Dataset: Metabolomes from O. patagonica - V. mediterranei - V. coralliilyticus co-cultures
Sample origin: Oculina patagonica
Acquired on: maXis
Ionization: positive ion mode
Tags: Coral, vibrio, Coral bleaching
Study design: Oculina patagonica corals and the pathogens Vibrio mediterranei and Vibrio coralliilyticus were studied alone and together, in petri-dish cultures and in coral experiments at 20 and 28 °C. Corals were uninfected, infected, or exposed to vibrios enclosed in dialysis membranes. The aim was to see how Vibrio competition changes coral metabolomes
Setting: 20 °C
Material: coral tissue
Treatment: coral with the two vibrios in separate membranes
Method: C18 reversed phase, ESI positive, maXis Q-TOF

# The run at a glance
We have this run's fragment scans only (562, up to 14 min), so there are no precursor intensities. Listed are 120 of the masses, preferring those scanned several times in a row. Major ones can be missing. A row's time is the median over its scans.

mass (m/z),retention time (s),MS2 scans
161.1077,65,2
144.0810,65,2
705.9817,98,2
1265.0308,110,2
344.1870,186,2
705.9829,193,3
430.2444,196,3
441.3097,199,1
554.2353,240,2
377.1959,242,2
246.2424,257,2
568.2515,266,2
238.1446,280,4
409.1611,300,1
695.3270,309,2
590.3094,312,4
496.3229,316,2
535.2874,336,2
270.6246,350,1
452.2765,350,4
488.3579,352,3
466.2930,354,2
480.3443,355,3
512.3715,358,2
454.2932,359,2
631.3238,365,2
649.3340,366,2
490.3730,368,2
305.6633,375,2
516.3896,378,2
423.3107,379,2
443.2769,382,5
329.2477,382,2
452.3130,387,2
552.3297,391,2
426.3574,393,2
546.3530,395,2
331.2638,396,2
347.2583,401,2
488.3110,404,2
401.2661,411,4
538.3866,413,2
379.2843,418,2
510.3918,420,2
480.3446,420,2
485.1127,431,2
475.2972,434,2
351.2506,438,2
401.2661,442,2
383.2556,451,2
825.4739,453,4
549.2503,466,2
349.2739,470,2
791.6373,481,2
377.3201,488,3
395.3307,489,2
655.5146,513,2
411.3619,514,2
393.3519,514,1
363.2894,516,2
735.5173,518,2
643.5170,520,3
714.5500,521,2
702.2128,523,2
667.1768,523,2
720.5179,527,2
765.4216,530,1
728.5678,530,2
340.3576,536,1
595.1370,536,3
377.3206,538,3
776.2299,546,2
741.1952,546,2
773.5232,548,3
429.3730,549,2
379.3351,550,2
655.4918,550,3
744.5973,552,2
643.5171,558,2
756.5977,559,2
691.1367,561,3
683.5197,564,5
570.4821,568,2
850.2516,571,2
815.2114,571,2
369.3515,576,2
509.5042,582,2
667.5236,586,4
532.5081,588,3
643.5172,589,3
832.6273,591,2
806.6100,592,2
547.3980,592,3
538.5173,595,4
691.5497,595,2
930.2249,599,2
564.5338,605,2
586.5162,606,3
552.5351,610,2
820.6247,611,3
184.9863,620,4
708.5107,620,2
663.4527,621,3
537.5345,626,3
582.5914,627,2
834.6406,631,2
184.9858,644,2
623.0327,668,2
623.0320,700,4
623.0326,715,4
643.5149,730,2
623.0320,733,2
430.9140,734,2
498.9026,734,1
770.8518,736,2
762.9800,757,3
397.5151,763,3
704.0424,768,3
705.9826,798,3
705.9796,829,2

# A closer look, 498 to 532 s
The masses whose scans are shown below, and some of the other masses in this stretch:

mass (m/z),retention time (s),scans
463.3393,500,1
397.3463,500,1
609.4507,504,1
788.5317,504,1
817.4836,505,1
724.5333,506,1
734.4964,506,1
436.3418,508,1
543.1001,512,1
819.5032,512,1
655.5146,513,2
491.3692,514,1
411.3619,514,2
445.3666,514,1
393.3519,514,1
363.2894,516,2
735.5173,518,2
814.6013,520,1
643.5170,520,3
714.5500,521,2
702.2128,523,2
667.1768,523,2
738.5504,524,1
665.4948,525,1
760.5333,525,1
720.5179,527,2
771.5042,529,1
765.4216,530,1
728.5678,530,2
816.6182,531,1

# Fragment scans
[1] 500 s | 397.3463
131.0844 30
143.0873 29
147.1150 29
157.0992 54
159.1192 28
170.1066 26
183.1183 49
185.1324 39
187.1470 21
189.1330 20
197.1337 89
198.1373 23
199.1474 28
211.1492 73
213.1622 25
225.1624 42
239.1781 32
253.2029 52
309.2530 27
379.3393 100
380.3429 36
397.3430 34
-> The ion is C28H45O+. (p = 0.98). Class: Steroids and steroid derivatives.
Peaks: 397.3430 = C28H45O+ precursor; 379.3393 = C28H43+ loss of H2O; 239.1781 = C18H23+ loss of C10H22O; 225.1624 = C17H21+ loss of C11H24O; 213.1622 = C16H21+ loss of C12H24O; 211.1492 = C16H19+ loss of C12H26O; 199.1474 = C15H19+ loss of C13H26O; 197.1337 = C15H17+; 187.1470 = C14H19+; 185.1324 = C14H17+; 183.1183 = C14H15+; 131.0844 = C10H11+

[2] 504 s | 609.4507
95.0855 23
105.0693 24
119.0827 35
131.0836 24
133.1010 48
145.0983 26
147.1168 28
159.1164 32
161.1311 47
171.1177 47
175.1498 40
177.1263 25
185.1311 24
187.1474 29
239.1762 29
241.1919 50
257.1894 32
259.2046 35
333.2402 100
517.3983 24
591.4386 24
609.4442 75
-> Losses from the precursor: H2O to 591.4386. Low-mass fragments fit 171.1177 C13H15+, 147.1168 C11H15+, 95.0855 C7H11+. Tentative formulas, best first: C37H62NaO5+, score 0.14.

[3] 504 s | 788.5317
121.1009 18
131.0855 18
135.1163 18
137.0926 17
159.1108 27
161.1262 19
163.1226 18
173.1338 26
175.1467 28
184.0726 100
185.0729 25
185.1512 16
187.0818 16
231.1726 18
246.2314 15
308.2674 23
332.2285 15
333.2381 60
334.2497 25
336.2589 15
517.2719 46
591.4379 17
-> Low-mass fragments fit 131.0855 C10H11+.

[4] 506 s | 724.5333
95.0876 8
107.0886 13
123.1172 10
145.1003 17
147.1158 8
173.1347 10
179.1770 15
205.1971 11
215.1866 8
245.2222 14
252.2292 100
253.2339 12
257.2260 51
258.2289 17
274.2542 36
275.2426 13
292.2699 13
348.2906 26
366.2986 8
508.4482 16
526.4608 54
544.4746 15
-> The ion is C41H74NO9+. (p = 0.91).
Peaks: 544.4746 = C35H62NO3+ loss of C6H12O6; 526.4608 = C35H60NO2+ loss of C6H14O7; 366.2986 = C22H40NO3+; 348.2906 = C22H38NO2+; 274.2542 = C19H32N+; 257.2260 = C19H29+; 205.1971 = C15H25+; 147.1158 = C11H15+; 145.1003 = C11H13+; 123.1172 = C9H15+

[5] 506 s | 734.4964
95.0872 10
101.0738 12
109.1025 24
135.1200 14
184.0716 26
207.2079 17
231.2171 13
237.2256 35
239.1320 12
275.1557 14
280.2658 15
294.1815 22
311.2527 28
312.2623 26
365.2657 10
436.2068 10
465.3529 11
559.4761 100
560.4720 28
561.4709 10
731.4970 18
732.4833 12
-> Ion formula probably C38H73NO10P+. (p = 0.58). Class: Glycerophospholipids.
Peaks: 561.4709 = C32H65O7+ loss of C6H8NO3P; 559.4761 = C36H63O4+; 465.3529 = C28H50O3P+; 436.2068 = C19H35NO8P+; 294.1815 = C13H29NO4P+; 280.2658 = C18H34NO+; 109.1025 = C8H13+

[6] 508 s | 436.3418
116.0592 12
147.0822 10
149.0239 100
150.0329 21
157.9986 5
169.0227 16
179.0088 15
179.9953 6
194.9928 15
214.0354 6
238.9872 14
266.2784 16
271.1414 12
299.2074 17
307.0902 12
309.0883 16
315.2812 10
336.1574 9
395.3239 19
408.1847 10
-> Ion formula probably C26H46NO4+. Much of the strong signal is not assigned to this ion.

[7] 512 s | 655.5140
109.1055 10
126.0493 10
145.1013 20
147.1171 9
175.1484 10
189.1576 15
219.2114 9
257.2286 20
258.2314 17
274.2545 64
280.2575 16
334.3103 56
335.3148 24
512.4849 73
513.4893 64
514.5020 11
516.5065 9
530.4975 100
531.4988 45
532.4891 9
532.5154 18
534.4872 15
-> Low-mass fragments fit 147.1171 C11H15+, 145.1013 C11H13+.

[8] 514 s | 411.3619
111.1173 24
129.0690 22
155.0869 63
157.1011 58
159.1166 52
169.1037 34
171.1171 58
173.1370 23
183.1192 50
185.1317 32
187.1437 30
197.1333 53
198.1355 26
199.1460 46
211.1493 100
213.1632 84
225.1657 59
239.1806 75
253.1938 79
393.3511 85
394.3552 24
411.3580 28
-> The ion is C29H47O+. (p = 0.99). Class: Steroids and steroid derivatives.
Peaks: 411.3580 = C29H47O+ precursor; 393.3511 = C29H45+ loss of H2O; 253.1938 = C19H25+ loss of C10H22O; 239.1806 = C18H23+ loss of C11H24O; 225.1657 = C17H21+ loss of C12H26O; 213.1632 = C16H21+ loss of C13H26O; 211.1493 = C16H19+; 197.1333 = C15H17+; 185.1317 = C14H17+; 171.1171 = C13H15+; 159.1166 = C12H15+; 157.1011 = C12H13+; 155.0869 = C12H11+; 129.0690 = C10H9+; 111.1173 = C8H15+

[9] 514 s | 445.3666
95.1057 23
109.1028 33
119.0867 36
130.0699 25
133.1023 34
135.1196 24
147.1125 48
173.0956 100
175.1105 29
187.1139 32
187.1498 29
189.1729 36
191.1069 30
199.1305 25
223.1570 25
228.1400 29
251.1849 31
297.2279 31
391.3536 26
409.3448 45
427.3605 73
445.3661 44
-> The ion is C29H49O3+. Much of the strong signal is not assigned to this ion.

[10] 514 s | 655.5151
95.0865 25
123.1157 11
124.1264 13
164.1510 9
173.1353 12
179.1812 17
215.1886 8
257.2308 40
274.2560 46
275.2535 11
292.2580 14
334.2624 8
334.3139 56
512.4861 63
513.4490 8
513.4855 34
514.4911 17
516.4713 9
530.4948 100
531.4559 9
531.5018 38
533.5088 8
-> Low-mass fragments fit 95.0865 C7H11+.

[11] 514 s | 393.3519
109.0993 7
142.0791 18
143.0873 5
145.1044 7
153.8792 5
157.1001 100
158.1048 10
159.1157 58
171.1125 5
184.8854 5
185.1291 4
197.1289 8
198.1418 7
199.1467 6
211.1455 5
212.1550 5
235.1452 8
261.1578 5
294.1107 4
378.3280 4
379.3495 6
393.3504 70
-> Ion formula probably C29H45+. This ion alone may not settle the call. (p = 0.75).
Peaks: 393.3504 = C29H45+ precursor; 199.1467 = C15H19+ loss of C14H26; 159.1157 = C12H15+; 157.1001 = C12H13+

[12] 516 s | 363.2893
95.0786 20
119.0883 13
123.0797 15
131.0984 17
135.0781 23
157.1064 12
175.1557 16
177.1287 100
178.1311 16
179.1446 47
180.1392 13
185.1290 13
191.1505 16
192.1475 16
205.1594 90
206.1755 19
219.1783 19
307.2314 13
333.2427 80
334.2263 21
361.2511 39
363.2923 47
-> Ion formula probably C23H39O3+. (p = 0.81).
Peaks: 363.2923 = C23H39O3+ precursor; 333.2427 = C21H33O3+ loss of C2H6; 205.1594 = C14H21O+ loss of C9H18O2; 179.1446 = C12H19O+ loss of C11H20O2; 177.1287 = C12H17O+ loss of C11H22O2; 123.0797 = C8H11O+

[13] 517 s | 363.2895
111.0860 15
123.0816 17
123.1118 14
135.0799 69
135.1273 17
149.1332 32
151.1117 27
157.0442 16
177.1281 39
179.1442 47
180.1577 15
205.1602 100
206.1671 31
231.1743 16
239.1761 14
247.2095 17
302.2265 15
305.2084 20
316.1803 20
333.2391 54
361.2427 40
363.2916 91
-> Ion formula probably C23H39O3+. (p = 0.59).
Peaks: 363.2916 = C23H39O3+ precursor; 231.1743 = C16H23O+ loss of C7H16O2; 205.1602 = C14H21O+ loss of C9H18O2; 179.1442 = C12H19O+ loss of C11H20O2; 177.1281 = C12H17O+ loss of C11H22O2; 151.1117 = C10H15O+; 149.1332 = C11H17+; 135.0799 = C9H11O+; 123.0816 = C8H11O+

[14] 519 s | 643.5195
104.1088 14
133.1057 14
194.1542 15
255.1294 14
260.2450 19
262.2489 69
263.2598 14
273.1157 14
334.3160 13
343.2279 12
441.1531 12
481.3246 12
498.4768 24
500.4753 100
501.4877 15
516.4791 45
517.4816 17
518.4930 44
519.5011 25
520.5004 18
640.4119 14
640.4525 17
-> The ion is C36H72N2O5P+. This scan alone may not settle the call.

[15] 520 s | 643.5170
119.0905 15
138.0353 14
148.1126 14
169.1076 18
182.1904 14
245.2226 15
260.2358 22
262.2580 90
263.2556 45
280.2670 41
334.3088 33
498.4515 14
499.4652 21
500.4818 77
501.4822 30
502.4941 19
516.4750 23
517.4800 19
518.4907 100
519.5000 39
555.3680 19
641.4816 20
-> C36H72N2O5P+; most likely C36H71N2O5P as [M+H]+. No structure assigned.

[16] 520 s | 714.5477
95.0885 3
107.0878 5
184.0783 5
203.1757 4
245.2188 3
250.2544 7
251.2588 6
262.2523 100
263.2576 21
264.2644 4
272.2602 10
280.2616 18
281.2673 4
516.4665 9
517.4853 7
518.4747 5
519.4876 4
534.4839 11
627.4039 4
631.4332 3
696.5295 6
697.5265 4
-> C40H76NO9+; most likely C40H75NO9 as [M+H]+. No structure assigned. (p = 0.90). Class: Sphingolipids.
Peaks: 517.4853 = C31H65O5+ loss of C9H11NO4; 516.4665 = C30H62NO5+ loss of C10H14O4; 280.2616 = C18H34NO+; 272.2602 = C16H34NO2+; 262.2523 = C18H32N+; 250.2544 = C17H32N+

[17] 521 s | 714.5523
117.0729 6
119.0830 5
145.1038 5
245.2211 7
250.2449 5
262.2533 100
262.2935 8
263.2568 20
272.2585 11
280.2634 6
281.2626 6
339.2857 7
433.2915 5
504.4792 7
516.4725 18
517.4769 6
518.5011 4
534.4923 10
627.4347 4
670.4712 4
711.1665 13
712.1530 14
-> Likely the lipid HexCer 34:2;O3 (C40H75NO9, [M+H]+). (p = 0.76).
Peaks: 534.4923 = C34H64NO3+ loss of C6H12O6; 504.4792 = C33H62NO2+; 280.2634 = C18H34NO+; 272.2585 = C16H34NO2+; 262.2533 = C18H32N+

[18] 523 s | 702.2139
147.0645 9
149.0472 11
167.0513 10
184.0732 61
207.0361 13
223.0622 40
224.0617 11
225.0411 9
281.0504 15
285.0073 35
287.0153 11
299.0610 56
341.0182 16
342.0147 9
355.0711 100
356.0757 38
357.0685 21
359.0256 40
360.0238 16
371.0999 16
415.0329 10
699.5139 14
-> Unknown.

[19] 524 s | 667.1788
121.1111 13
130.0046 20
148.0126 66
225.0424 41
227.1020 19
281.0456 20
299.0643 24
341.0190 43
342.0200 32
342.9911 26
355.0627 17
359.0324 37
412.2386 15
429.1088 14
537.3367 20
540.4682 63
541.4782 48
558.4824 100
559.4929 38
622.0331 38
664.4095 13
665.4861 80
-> Reads as siloxane background ion. This scan alone may not settle the call. (p = 0.93)

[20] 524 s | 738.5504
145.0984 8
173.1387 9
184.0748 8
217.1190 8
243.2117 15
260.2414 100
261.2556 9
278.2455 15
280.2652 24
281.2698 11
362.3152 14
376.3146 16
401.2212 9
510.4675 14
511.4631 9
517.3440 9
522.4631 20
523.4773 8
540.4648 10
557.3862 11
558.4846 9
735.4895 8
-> Ion formula probably C42H76NO9+. This scan alone may not settle the call.

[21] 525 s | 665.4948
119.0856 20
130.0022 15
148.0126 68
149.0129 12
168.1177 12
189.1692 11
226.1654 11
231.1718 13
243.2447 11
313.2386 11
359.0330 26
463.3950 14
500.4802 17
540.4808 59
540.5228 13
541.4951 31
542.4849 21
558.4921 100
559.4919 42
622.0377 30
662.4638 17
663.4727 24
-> Ion formula probably C36H71N2NaO5P+. This ion alone may not settle the call.

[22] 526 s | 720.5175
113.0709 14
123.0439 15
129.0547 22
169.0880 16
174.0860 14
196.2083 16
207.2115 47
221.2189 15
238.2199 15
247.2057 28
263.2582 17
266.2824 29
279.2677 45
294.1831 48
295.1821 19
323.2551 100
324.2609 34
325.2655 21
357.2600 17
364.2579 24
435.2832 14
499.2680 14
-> Low-mass fragments fit 174.0860 C6H12N3O3+, 113.0709 C5H9N2O+.

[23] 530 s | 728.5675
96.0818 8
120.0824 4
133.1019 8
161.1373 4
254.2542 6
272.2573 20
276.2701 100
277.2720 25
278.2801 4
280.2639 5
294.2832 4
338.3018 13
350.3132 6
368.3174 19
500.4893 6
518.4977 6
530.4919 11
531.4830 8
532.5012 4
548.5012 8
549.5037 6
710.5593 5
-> Likely the lipid HexCer 35:2;O3 (C41H77NO9, [M+H]+). (p = 0.88).
Peaks: 710.5593 = C41H76NO8+ loss of H2O; 549.5037 = C39H65O+; 548.5012 = C35H66NO3+ loss of C6H12O6; 530.4919 = C35H64NO2+ loss of C6H14O7; 518.4977 = C34H64NO2+; 368.3174 = C22H42NO3+; 280.2639 = C18H34NO+; 276.2701 = C19H34N+; 272.2573 = C16H34NO2+; 133.1019 = C10H13+; 96.0818 = C6H10N+

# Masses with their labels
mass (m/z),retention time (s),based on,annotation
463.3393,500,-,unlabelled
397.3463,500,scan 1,C28H45O+
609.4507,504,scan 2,unlabelled
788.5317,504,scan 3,unlabelled
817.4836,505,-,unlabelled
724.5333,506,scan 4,C41H74NO9+
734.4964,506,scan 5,tentatively C38H73NO10P+
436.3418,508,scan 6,tentatively C26H46NO4+ (the spectrum may be mixed)
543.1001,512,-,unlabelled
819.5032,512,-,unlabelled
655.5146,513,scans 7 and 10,unlabelled
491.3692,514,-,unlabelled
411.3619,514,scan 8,C29H47O+
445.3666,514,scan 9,probably C29H49O3+ (the spectrum may be mixed)
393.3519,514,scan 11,tentatively C29H45+
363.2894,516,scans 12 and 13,tentatively C23H39O3+
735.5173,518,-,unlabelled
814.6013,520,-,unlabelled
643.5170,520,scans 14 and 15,probably C36H71N2O5P [M+H]+
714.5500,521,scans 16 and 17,"likely HexCer 34:2;O3, C40H75NO9 [M+H]+"
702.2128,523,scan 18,unlabelled
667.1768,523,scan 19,probably a siloxane background ion
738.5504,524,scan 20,tentatively C42H76NO9+
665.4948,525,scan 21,tentatively C36H71N2NaO5P+
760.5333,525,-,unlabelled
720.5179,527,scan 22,unlabelled
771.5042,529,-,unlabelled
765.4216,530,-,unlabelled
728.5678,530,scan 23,"likely HexCer 35:2;O3, C41H77NO9 [M+H]+"
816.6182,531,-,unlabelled